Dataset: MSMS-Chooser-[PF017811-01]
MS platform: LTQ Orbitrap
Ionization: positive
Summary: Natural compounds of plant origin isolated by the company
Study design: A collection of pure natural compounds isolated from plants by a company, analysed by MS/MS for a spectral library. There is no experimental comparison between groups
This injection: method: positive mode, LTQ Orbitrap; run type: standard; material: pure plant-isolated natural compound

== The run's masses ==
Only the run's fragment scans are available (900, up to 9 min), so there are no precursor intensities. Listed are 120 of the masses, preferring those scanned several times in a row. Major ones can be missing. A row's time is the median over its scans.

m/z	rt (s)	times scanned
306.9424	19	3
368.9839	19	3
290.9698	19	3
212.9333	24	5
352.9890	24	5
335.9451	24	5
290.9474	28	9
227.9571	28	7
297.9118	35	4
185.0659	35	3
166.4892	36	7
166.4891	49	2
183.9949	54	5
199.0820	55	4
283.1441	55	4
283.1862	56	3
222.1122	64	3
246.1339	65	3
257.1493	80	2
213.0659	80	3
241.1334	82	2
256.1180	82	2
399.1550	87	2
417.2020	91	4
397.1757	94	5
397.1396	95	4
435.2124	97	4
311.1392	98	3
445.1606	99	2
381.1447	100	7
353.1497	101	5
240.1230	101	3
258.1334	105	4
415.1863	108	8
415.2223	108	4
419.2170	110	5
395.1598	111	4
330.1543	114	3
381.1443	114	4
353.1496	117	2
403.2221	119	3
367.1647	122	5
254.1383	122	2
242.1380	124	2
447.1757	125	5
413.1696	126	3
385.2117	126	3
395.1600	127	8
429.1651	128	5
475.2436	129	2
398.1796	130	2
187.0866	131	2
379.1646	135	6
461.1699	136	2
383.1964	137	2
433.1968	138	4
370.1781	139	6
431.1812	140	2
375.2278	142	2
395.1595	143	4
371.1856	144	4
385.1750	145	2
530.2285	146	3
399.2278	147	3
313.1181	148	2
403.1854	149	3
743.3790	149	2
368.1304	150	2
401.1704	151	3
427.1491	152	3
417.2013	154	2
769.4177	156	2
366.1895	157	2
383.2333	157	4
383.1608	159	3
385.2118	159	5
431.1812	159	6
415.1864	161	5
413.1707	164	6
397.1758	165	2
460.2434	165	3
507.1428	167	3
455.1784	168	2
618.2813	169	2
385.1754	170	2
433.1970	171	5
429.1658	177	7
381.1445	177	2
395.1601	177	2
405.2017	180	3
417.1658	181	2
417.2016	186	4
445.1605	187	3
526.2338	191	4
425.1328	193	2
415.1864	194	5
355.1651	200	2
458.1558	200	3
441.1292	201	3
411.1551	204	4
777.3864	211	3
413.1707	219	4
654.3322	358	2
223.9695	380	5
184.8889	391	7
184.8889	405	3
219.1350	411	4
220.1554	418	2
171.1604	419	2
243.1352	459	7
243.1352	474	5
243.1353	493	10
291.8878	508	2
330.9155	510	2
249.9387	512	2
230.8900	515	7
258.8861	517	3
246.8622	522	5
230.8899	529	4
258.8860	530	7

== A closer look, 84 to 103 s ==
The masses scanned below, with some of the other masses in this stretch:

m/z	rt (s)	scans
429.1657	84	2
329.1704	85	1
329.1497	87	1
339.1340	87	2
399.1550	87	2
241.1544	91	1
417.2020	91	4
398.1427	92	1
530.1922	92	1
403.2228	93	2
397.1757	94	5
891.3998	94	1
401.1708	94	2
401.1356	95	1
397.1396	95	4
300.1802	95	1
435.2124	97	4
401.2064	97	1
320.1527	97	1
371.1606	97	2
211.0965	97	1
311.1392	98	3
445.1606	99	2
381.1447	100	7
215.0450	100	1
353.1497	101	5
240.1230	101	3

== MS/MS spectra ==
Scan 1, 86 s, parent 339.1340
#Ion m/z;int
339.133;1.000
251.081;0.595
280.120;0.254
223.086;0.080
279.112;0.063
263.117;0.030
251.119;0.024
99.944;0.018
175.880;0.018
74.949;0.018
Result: C19H19N2O4+; most likely C19H18N2O4 as [M+H]+. No structure assigned. Confidence 0.77.
Assigned peaks:
  339.133: C19H19N2O4+ (precursor)
  280.120: C17H16N2O2+•
  279.112: C17H15N2O2+ (loss of C2H4O2)
  263.117: C17H15N2O+ (loss of C2H4O3)
  251.081: C15H11N2O2+ (loss of C4H8O2)
  223.086: C14H11N2O+

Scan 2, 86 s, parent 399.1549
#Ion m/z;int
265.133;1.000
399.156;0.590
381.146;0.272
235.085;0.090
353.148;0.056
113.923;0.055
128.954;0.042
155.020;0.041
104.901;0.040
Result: Tentative composition C21H23N2O6+. Confidence 0.89.
Assigned peaks:
  399.156: C21H23N2O6+ (precursor)
  381.146: C21H21N2O5+ (loss of H2O)
  353.148: C20H21N2O4+ (loss of CH2O2)
  265.133: C17H17N2O+
  235.085: C15H11N2O+

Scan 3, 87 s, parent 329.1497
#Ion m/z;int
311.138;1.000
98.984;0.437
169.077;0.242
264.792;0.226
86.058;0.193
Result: Tentative composition C18H21N2O4+.

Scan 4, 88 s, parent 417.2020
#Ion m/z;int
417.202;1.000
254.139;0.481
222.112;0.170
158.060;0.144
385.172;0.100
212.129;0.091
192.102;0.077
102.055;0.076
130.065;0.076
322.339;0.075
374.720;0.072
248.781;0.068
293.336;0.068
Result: Small ions: 130.065 C9H8N+, 102.055 C4H8NO2+. Possible markers: 130.065 (indole methylene). Formula candidates: C22H29N2O6+ 0.17. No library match.

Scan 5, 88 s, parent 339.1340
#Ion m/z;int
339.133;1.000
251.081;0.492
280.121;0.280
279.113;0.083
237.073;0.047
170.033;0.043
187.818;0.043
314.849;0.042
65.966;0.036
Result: C19H19N2O4+; most likely C19H18N2O4 as [M+H]+. No structure assigned. Confidence 0.77.
Assigned peaks:
  339.133: C19H19N2O4+ (precursor)
  280.121: C17H16N2O2+•
  279.113: C17H15N2O2+ (loss of C2H4O2)
  251.081: C15H11N2O2+ (loss of C4H8O2)

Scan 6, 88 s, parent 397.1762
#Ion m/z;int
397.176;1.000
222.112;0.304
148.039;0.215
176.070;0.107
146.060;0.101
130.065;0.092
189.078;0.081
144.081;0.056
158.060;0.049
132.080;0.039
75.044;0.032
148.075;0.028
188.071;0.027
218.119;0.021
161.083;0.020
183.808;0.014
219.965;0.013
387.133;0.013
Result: C22H25N2O5+; most likely C22H24N2O5 as [M+H]+. No structure assigned. Confidence 0.81.
Assigned peaks:
  397.176: C22H25N2O5+ (precursor)
  222.112: C12H16NO3+
  189.078: C11H11NO2+•
  188.071: C11H10NO2+
  176.070: C10H10NO2+
  158.060: C10H8NO+
  148.075: C9H10NO+
  148.039: C8H6NO2+
  146.060: C9H8NO+
  144.081: C10H10N+
  132.080: C9H10N+
  130.065: C9H8N+
  75.044: C3H7O2+

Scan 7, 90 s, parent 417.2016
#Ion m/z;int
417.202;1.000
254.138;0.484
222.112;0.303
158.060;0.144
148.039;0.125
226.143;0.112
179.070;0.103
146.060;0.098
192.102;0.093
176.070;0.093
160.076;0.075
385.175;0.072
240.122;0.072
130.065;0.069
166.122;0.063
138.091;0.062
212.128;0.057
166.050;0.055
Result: Mass differences fit CH4O to 385.175. Formula candidates: C22H29N2O6+ 0.53. The first would be C22H28N2O6 as [M+H]+. Under C22H29N2O6+: fragments: 385.175 C21H25N2O5+, 254.138 C13H20NO4+, 240.122 C12H18NO4+, 226.143 C12H20NO3+, 222.112 C12H16NO3+, 212.128 C11H18NO3+, 192.102 C11H14NO2+, 179.070 C10H11O3+, 176.070 C10H10NO2+, 166.122 C10H16NO+, 166.050 C8H8NO3+, 160.076 C10H10NO+, 158.060 C10H8NO+, 148.039 C8H6NO2+, 146.060 C9H8NO+, 138.091 C8H12NO+, 130.065 C9H8N+. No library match.

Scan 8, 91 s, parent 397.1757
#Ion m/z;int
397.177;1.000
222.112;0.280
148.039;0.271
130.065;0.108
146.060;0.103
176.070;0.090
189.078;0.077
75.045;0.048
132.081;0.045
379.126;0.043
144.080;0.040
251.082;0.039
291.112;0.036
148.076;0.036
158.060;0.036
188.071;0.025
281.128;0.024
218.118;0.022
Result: C22H25N2O5+; most likely C22H24N2O5 as [M+H]+. No structure assigned. Confidence 0.80.
Assigned peaks:
  397.177: C22H25N2O5+ (precursor)
  291.112: C18H15N2O2+
  281.128: C17H17N2O2+
  251.082: C15H11N2O2+
  222.112: C12H16NO3+
  218.118: C13H16NO2+
  189.078: C11H11NO2+•
  188.071: C11H10NO2+
  176.070: C10H10NO2+
  158.060: C10H8NO+
  148.076: C9H10NO+
  148.039: C8H6NO2+
  146.060: C9H8NO+
  144.080: C10H10N+
  132.081: C9H10N+
  130.065: C9H8N+
  75.045: C3H7O2+

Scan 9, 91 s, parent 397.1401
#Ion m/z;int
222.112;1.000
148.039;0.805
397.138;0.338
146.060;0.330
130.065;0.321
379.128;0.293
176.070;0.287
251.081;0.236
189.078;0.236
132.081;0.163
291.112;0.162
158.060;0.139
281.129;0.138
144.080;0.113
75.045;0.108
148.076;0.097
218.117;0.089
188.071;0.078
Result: C21H21N2O6+; most likely C21H20N2O6 as [M+H]+. No structure assigned. Confidence 0.80.
Assigned peaks:
  397.138: C21H21N2O6+ (precursor)
  379.128: C21H19N2O5+ (loss of H2O)
  291.112: C18H15N2O2+
  281.129: C17H17N2O2+
  251.081: C15H11N2O2+
  222.112: C12H16NO3+
  218.117: C13H16NO2+
  189.078: C11H11NO2+•
  188.071: C11H10NO2+
  176.070: C10H10NO2+
  158.060: C10H8NO+
  148.076: C9H10NO+
  148.039: C8H6NO2+
  146.060: C9H8NO+
  144.080: C10H10N+
  132.081: C9H10N+
  130.065: C9H8N+
  75.045: C3H7O2+

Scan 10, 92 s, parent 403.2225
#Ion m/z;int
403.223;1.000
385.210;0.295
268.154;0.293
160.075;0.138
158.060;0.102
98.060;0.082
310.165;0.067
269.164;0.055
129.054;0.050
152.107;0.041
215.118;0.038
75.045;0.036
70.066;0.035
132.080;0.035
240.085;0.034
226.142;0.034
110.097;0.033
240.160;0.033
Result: C22H31N2O5+; most likely C22H30N2O5 as [M+H]+. No structure assigned. Confidence 0.81.
Assigned peaks:
  403.223: C22H31N2O5+ (precursor)
  385.210: C22H29N2O4+ (loss of H2O)
  310.165: C16H24NO5+ (loss of C6H7N)
  269.164: C17H21N2O+
  268.154: C14H22NO4+
  240.160: C13H22NO3+
  215.118: C13H15N2O+
  160.075: C10H10NO+
  158.060: C10H8NO+
  152.107: C9H14NO+
  132.080: C9H10N+
  129.054: C6H9O3+
  110.097: C7H12N+
  98.060: C5H8NO+
  75.045: C3H7O2+
  70.066: C4H8N+

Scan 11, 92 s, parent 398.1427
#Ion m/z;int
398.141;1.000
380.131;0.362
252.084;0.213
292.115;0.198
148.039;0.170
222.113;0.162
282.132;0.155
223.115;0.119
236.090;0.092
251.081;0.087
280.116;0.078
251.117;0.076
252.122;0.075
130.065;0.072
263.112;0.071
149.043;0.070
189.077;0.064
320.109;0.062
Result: The ion is C21H21N2O6+. The selected precursor is its M+1 isotope peak.

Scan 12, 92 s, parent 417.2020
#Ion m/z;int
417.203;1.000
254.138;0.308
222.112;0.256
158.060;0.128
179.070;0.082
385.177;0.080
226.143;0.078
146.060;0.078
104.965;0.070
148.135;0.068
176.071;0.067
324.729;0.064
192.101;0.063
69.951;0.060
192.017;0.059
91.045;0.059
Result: Formula candidates: C22H29N2O6+ 0.53. The first would be C22H28N2O6 as [M+H]+. Under C22H29N2O6+: peaks explained: 385.177 C21H25N2O5+, 254.138 C13H20NO4+, 226.143 C12H20NO3+, 222.112 C12H16NO3+, 192.101 C11H14NO2+, 179.070 C10H11O3+, 176.071 C10H10NO2+, 158.060 C10H8NO+, 146.060 C9H8NO+. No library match.

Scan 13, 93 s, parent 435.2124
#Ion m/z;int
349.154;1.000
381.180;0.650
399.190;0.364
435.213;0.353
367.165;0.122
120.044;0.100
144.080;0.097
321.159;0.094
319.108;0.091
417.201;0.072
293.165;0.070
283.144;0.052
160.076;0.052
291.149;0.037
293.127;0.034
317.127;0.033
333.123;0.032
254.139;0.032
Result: Mass differences fit 2 H2O to 399.190, 3 H2O to 381.180. Formula candidates: C22H31N2O7+ 0.76. The first would be C22H30N2O7 as [M+H]+. Under C22H31N2O7+: fragments: 417.201 C22H29N2O6+, 399.190 C22H27N2O5+, 381.180 C22H25N2O4+, 367.165 C21H23N2O4+, 349.154 C21H21N2O3+, 321.159 C20H21N2O2+, 319.108 C19H15N2O3+, 293.165 C19H21N2O+, 283.144 C17H19N2O2+, 160.076 C10H10NO+, 144.080 C10H10N+, 120.044 C7H6NO+. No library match.

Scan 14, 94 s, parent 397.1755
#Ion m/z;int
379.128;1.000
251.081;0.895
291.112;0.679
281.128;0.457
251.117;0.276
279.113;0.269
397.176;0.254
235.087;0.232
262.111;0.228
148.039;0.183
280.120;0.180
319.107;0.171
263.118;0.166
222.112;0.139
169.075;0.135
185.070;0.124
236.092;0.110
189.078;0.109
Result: Tentative composition C22H25N2O5+. Confidence 0.63.
Assigned peaks:
  397.176: C22H25N2O5+ (precursor)
  319.107: C19H15N2O3+
  291.112: C18H15N2O2+
  281.128: C17H17N2O2+
  280.120: C17H16N2O2+•
  279.113: C17H15N2O2+
  263.118: C17H15N2O+
  262.111: C17H14N2O+•
  251.117: C16H15N2O+
  251.081: C15H11N2O2+
  235.087: C15H11N2O+
  222.112: C12H16NO3+
  189.078: C11H11NO2+•
  185.070: C11H9N2O+
  169.075: C11H9N2+
  148.039: C8H6NO2+

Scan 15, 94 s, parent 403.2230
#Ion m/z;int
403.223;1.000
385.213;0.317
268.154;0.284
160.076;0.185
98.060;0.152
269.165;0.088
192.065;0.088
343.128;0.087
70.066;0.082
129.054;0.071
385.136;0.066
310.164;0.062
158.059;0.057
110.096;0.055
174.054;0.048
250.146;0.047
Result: C22H31N2O5+; most likely C22H30N2O5 as [M+H]+. No structure assigned. Confidence 0.78.
Assigned peaks:
  403.223: C22H31N2O5+ (precursor)
  385.213: C22H29N2O4+ (loss of H2O)
  310.164: C16H24NO5+ (loss of C6H7N)
  269.165: C17H21N2O+
  268.154: C14H22NO4+
  250.146: C17H18N2+•
  192.065: C10H10NO3+
  174.054: C10H8NO2+
  160.076: C10H10NO+
  158.059: C10H8NO+
  129.054: C6H9O3+
  110.096: C7H12N+
  98.060: C5H8NO+
  70.066: C4H8N+

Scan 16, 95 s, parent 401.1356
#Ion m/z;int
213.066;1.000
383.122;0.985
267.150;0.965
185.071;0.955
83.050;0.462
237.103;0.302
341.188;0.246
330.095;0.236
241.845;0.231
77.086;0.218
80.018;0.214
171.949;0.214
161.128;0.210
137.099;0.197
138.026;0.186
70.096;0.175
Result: Small ions: 161.128 C7H17N2O2+, 83.050 C5H7O+. Formula candidates: C20H21N2O7+ 0.43. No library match.

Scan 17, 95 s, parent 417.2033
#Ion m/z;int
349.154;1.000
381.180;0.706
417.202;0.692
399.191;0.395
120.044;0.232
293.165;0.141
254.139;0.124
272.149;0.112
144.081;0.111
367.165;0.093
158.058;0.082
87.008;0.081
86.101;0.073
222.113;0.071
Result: Small ions: 144.081 C10H10N+, 87.008 C3H3O3+. Formula candidates: C22H29N2O6+ 0.48. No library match.

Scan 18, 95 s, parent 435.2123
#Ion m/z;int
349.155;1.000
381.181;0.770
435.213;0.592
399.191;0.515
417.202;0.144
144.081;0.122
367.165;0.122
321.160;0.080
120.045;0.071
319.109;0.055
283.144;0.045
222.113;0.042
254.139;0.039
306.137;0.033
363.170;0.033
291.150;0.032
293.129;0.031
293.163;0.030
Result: Mass differences fit H2O to 417.202, 2 H2O to 399.191, 3 H2O to 381.181. Formula candidates: C22H31N2O7+ 0.81. The first would be C22H30N2O7 as [M+H]+. Under C22H31N2O7+: fragment formulas: 417.202 C22H29N2O6+, 399.191 C22H27N2O5+, 381.181 C22H25N2O4+, 367.165 C21H23N2O4+, 349.155 C21H21N2O3+, 321.160 C20H21N2O2+, 319.109 C19H15N2O3+, 283.144 C17H19N2O2+, 222.113 C12H16NO3+, 144.081 C10H10N+, 120.045 C7H6NO+. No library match.

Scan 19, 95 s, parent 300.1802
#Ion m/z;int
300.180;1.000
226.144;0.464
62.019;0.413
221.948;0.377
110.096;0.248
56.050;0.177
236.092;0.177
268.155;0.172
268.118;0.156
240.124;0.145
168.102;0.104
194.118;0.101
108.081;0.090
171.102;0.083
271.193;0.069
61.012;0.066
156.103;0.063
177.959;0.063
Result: Tentative composition C15H26NO5+. Confidence 0.71.
Assigned peaks:
  300.180: C15H26NO5+ (precursor)
  268.155: C14H22NO4+ (loss of CH4O)
  240.124: C12H18NO4+ (loss of C3H8O)
  226.144: C12H20NO3+ (loss of C3H6O2)
  194.118: C11H16NO2+
  171.102: C9H15O3+
  168.102: C9H14NO2+
  156.103: C8H14NO2+
  110.096: C7H12N+
  108.081: C7H10N+
  56.050: C3H6N+

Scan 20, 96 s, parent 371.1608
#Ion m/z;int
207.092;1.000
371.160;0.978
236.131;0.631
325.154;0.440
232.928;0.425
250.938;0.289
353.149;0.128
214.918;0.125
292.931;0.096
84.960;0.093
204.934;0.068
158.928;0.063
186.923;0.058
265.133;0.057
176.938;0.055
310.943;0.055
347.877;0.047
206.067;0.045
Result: Tentative composition C20H23N2O5+. Confidence 0.82.
Assigned peaks:
  371.160: C20H23N2O5+ (precursor)
  353.149: C20H21N2O4+ (loss of H2O)
  325.154: C19H21N2O3+ (loss of CH2O2)
  265.133: C17H17N2O+
  236.131: C16H16N2+•
  207.092: C14H11N2+

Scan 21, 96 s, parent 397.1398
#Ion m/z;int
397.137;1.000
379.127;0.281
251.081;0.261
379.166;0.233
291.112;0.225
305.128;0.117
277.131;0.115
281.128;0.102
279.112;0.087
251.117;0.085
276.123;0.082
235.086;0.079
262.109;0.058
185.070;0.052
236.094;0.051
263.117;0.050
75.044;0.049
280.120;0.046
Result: C21H21N2O6+; most likely C21H20N2O6 as [M+H]+. No structure assigned. Confidence 0.83.
Assigned peaks:
  397.137: C21H21N2O6+ (precursor)
  379.127: C21H19N2O5+ (loss of H2O)
  305.128: C19H17N2O2+ (loss of C2H4O4)
  291.112: C18H15N2O2+
  281.128: C17H17N2O2+
  280.120: C17H16N2O2+•
  279.112: C17H15N2O2+
  276.123: C15H18NO4+
  263.117: C17H15N2O+
  262.109: C17H14N2O+•
  251.117: C16H15N2O+
  251.081: C15H11N2O2+
  236.094: C15H12N2O+•
  235.086: C15H11N2O+
  185.070: C11H9N2O+
  75.044: C3H7O2+

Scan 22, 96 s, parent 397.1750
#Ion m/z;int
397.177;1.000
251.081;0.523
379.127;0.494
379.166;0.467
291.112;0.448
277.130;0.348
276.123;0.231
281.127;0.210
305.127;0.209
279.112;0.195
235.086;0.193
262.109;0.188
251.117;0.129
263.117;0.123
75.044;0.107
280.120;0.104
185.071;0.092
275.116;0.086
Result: Tentative composition C22H25N2O5+. Confidence 0.63.
Assigned peaks:
  397.177: C22H25N2O5+ (precursor)
  379.166: C22H23N2O4+ (loss of H2O)
  305.127: C16H19NO5+•
  291.112: C18H15N2O2+
  281.127: C17H17N2O2+
  280.120: C17H16N2O2+•
  279.112: C17H15N2O2+
  277.130: C15H19NO4+•
  276.123: C15H18NO4+
  275.116: C15H17NO4+•
  263.117: C17H15N2O+
  262.109: C17H14N2O+•
  251.117: C16H15N2O+
  251.081: C15H11N2O2+
  235.086: C15H11N2O+
  185.071: C11H9N2O+
  75.044: C3H7O2+

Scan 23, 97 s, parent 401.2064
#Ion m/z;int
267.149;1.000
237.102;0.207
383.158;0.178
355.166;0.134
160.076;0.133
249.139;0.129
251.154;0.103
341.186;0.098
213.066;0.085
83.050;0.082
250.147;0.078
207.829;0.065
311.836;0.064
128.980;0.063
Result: Formula candidates: C22H29N2O5+ 0.63; C18H35NaO6P+ 0.19. The first would be C22H28N2O5 as [M+H]+. Under C22H29N2O5+: assigned ions: 355.166 C20H23N2O4+, 341.186 C20H25N2O3+, 267.149 C17H19N2O+, 251.154 C17H19N2+, 249.139 C17H17N2+, 237.102 C15H13N2O+, 213.066 C12H9N2O2+, 160.076 C10H10NO+, 83.050 C5H7O+. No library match.

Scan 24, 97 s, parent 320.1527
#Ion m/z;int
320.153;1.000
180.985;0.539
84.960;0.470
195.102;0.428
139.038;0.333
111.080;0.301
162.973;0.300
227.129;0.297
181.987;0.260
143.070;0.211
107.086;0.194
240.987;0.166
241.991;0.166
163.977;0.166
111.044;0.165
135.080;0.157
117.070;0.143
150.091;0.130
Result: Small ions: 150.091 C9H12NO+, 117.070 C9H9+, 111.044 C6H7O2+, 107.086 C8H11+. No formula scored well. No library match.

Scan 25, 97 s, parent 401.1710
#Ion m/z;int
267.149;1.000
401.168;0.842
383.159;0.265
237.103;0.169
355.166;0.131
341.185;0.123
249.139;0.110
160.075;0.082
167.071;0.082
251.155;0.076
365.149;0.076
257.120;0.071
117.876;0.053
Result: Tentative composition C21H25N2O6+. Confidence 0.78.
Assigned peaks:
  401.168: C21H25N2O6+ (precursor)
  383.159: C21H23N2O5+ (loss of H2O)
  365.149: C21H21N2O4+ (loss of 2 H2O)
  355.166: C20H23N2O4+ (loss of CH2O2)
  267.149: C17H19N2O+
  251.155: C17H19N2+
  249.139: C17H17N2+
  237.103: C15H13N2O+
  167.071: C9H11O3+
  160.075: C10H10NO+

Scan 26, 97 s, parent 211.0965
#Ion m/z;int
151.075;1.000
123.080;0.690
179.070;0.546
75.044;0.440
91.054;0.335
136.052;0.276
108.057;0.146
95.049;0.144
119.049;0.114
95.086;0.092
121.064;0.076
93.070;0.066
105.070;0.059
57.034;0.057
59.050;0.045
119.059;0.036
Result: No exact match. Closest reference: 2,6-Dimethoxy-4-methylphenol, COc1cc(C)cc(OC)c1O ([M+H]+ 169.0859), shifted by +42.0106 (+C2H2O). Likely C11H14O4, observed as [M+H]+. The link is tentative.
Assigned peaks:
  179.070: C10H11O3+ (loss of CH4O)
  151.075: C9H11O2+ (loss of C2H4O2)
  136.052: C8H8O2+•
  123.080: C8H11O+ (loss of C3H4O3)
  121.064: C8H9O+ (loss of C3H6O3)
  95.049: C6H7O+
  91.054: C7H7+

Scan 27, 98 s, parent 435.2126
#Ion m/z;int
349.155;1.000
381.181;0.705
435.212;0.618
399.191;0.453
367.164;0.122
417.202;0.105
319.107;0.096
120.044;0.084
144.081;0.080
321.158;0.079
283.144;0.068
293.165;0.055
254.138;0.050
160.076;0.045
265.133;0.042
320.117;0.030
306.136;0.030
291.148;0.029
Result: Mass differences fit H2O to 417.202, 2 H2O to 399.191, 3 H2O to 381.181. Formula candidates: C22H31N2O7+ 0.71. The first would be C22H30N2O7 as [M+H]+. Under C22H31N2O7+: peaks explained: 417.202 C22H29N2O6+, 399.191 C22H27N2O5+, 381.181 C22H25N2O4+, 367.164 C21H23N2O4+, 349.155 C21H21N2O3+, 321.158 C20H21N2O2+, 319.107 C19H15N2O3+, 293.165 C19H21N2O+, 283.144 C17H19N2O2+, 254.138 C13H20NO4+, 160.076 C10H10NO+, 144.081 C10H10N+, 120.044 C7H6NO+. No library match.

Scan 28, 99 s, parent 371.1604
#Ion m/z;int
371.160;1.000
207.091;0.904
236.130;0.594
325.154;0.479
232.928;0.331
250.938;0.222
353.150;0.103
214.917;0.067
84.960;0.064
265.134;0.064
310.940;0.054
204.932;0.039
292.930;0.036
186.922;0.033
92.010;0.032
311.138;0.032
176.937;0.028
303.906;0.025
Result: Tentative composition C20H23N2O5+. Confidence 0.82.
Assigned peaks:
  371.160: C20H23N2O5+ (precursor)
  353.150: C20H21N2O4+ (loss of H2O)
  325.154: C19H21N2O3+ (loss of CH2O2)
  265.134: C17H17N2O+
  236.130: C16H16N2+•
  207.091: C14H11N2+

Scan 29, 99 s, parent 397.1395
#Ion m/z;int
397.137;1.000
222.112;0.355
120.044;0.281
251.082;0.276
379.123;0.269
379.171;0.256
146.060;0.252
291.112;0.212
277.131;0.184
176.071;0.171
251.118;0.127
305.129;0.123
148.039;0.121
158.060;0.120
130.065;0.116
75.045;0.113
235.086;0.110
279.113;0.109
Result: Tentative composition C21H21N2O6+. Confidence 0.56.
Assigned peaks:
  397.137: C21H21N2O6+ (precursor)
  305.129: C19H17N2O2+ (loss of C2H4O4)
  291.112: C18H15N2O2+
  279.113: C17H15N2O2+
  251.118: C16H15N2O+
  251.082: C15H11N2O2+
  235.086: C15H11N2O+
  222.112: C12H16NO3+
  176.071: C10H10NO2+
  158.060: C10H8NO+
  148.039: C8H6NO2+
  146.060: C9H8NO+
  130.065: C9H8N+
  120.044: C7H6NO+
  75.045: C3H7O2+

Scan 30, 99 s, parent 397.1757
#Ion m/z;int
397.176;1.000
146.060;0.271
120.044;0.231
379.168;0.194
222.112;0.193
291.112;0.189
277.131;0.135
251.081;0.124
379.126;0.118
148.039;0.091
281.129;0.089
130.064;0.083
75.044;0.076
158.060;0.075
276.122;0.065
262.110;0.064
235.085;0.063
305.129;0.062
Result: C22H25N2O5+; most likely C22H24N2O5 as [M+H]+. No structure assigned. Confidence 0.81.
Assigned peaks:
  397.176: C22H25N2O5+ (precursor)
  305.129: C19H17N2O2+ (loss of C3H8O3)
  291.112: C18H15N2O2+
  281.129: C17H17N2O2+
  277.131: C15H19NO4+•
  276.122: C15H18NO4+
  262.110: C17H14N2O+•
  251.081: C15H11N2O2+
  222.112: C12H16NO3+
  158.060: C10H8NO+
  148.039: C8H6NO2+
  146.060: C9H8NO+
  130.064: C9H8N+
  120.044: C7H6NO+
  75.044: C3H7O2+

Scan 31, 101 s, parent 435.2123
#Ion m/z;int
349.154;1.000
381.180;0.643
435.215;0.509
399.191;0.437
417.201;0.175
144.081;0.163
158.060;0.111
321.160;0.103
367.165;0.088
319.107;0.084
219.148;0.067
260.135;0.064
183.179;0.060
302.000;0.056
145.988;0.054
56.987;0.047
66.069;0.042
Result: Mass differences fit H2O to 417.201, 2 H2O to 399.191, 3 H2O to 381.180. Formula candidates: C22H31N2O7+ 0.84. The first would be C22H30N2O7 as [M+H]+. Under C22H31N2O7+: fragments: 417.201 C22H29N2O6+, 399.191 C22H27N2O5+, 381.180 C22H25N2O4+, 367.165 C21H23N2O4+, 349.154 C21H21N2O3+, 321.160 C20H21N2O2+, 319.107 C19H15N2O3+, 158.060 C10H8NO+, 144.081 C10H10N+. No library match.

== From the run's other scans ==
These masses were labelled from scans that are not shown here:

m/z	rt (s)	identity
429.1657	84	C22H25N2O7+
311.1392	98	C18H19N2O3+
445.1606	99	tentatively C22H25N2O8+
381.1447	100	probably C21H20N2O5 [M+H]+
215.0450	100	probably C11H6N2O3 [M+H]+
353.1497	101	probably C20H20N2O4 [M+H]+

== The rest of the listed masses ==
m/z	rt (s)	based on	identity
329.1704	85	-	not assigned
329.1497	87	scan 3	tentatively C18H21N2O4+
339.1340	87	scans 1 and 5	probably C19H18N2O4 [M+H]+
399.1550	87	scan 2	tentatively C21H23N2O6+
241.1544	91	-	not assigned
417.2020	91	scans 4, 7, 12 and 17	not assigned
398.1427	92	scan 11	perhaps an isotope peak of C21H21N2O6+
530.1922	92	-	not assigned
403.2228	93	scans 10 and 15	probably C22H30N2O5 [M+H]+
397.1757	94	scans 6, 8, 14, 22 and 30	probably C22H24N2O5 [M+H]+
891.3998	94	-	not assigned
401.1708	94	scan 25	tentatively C21H25N2O6+
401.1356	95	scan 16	not assigned
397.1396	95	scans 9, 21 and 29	probably C21H20N2O6 [M+H]+
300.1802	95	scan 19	tentatively C15H26NO5+
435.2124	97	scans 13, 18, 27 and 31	not assigned
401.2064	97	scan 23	not assigned
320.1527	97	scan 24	not assigned
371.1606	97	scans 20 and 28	tentatively C20H23N2O5+
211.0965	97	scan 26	probably C11H14O4 [M+H]+
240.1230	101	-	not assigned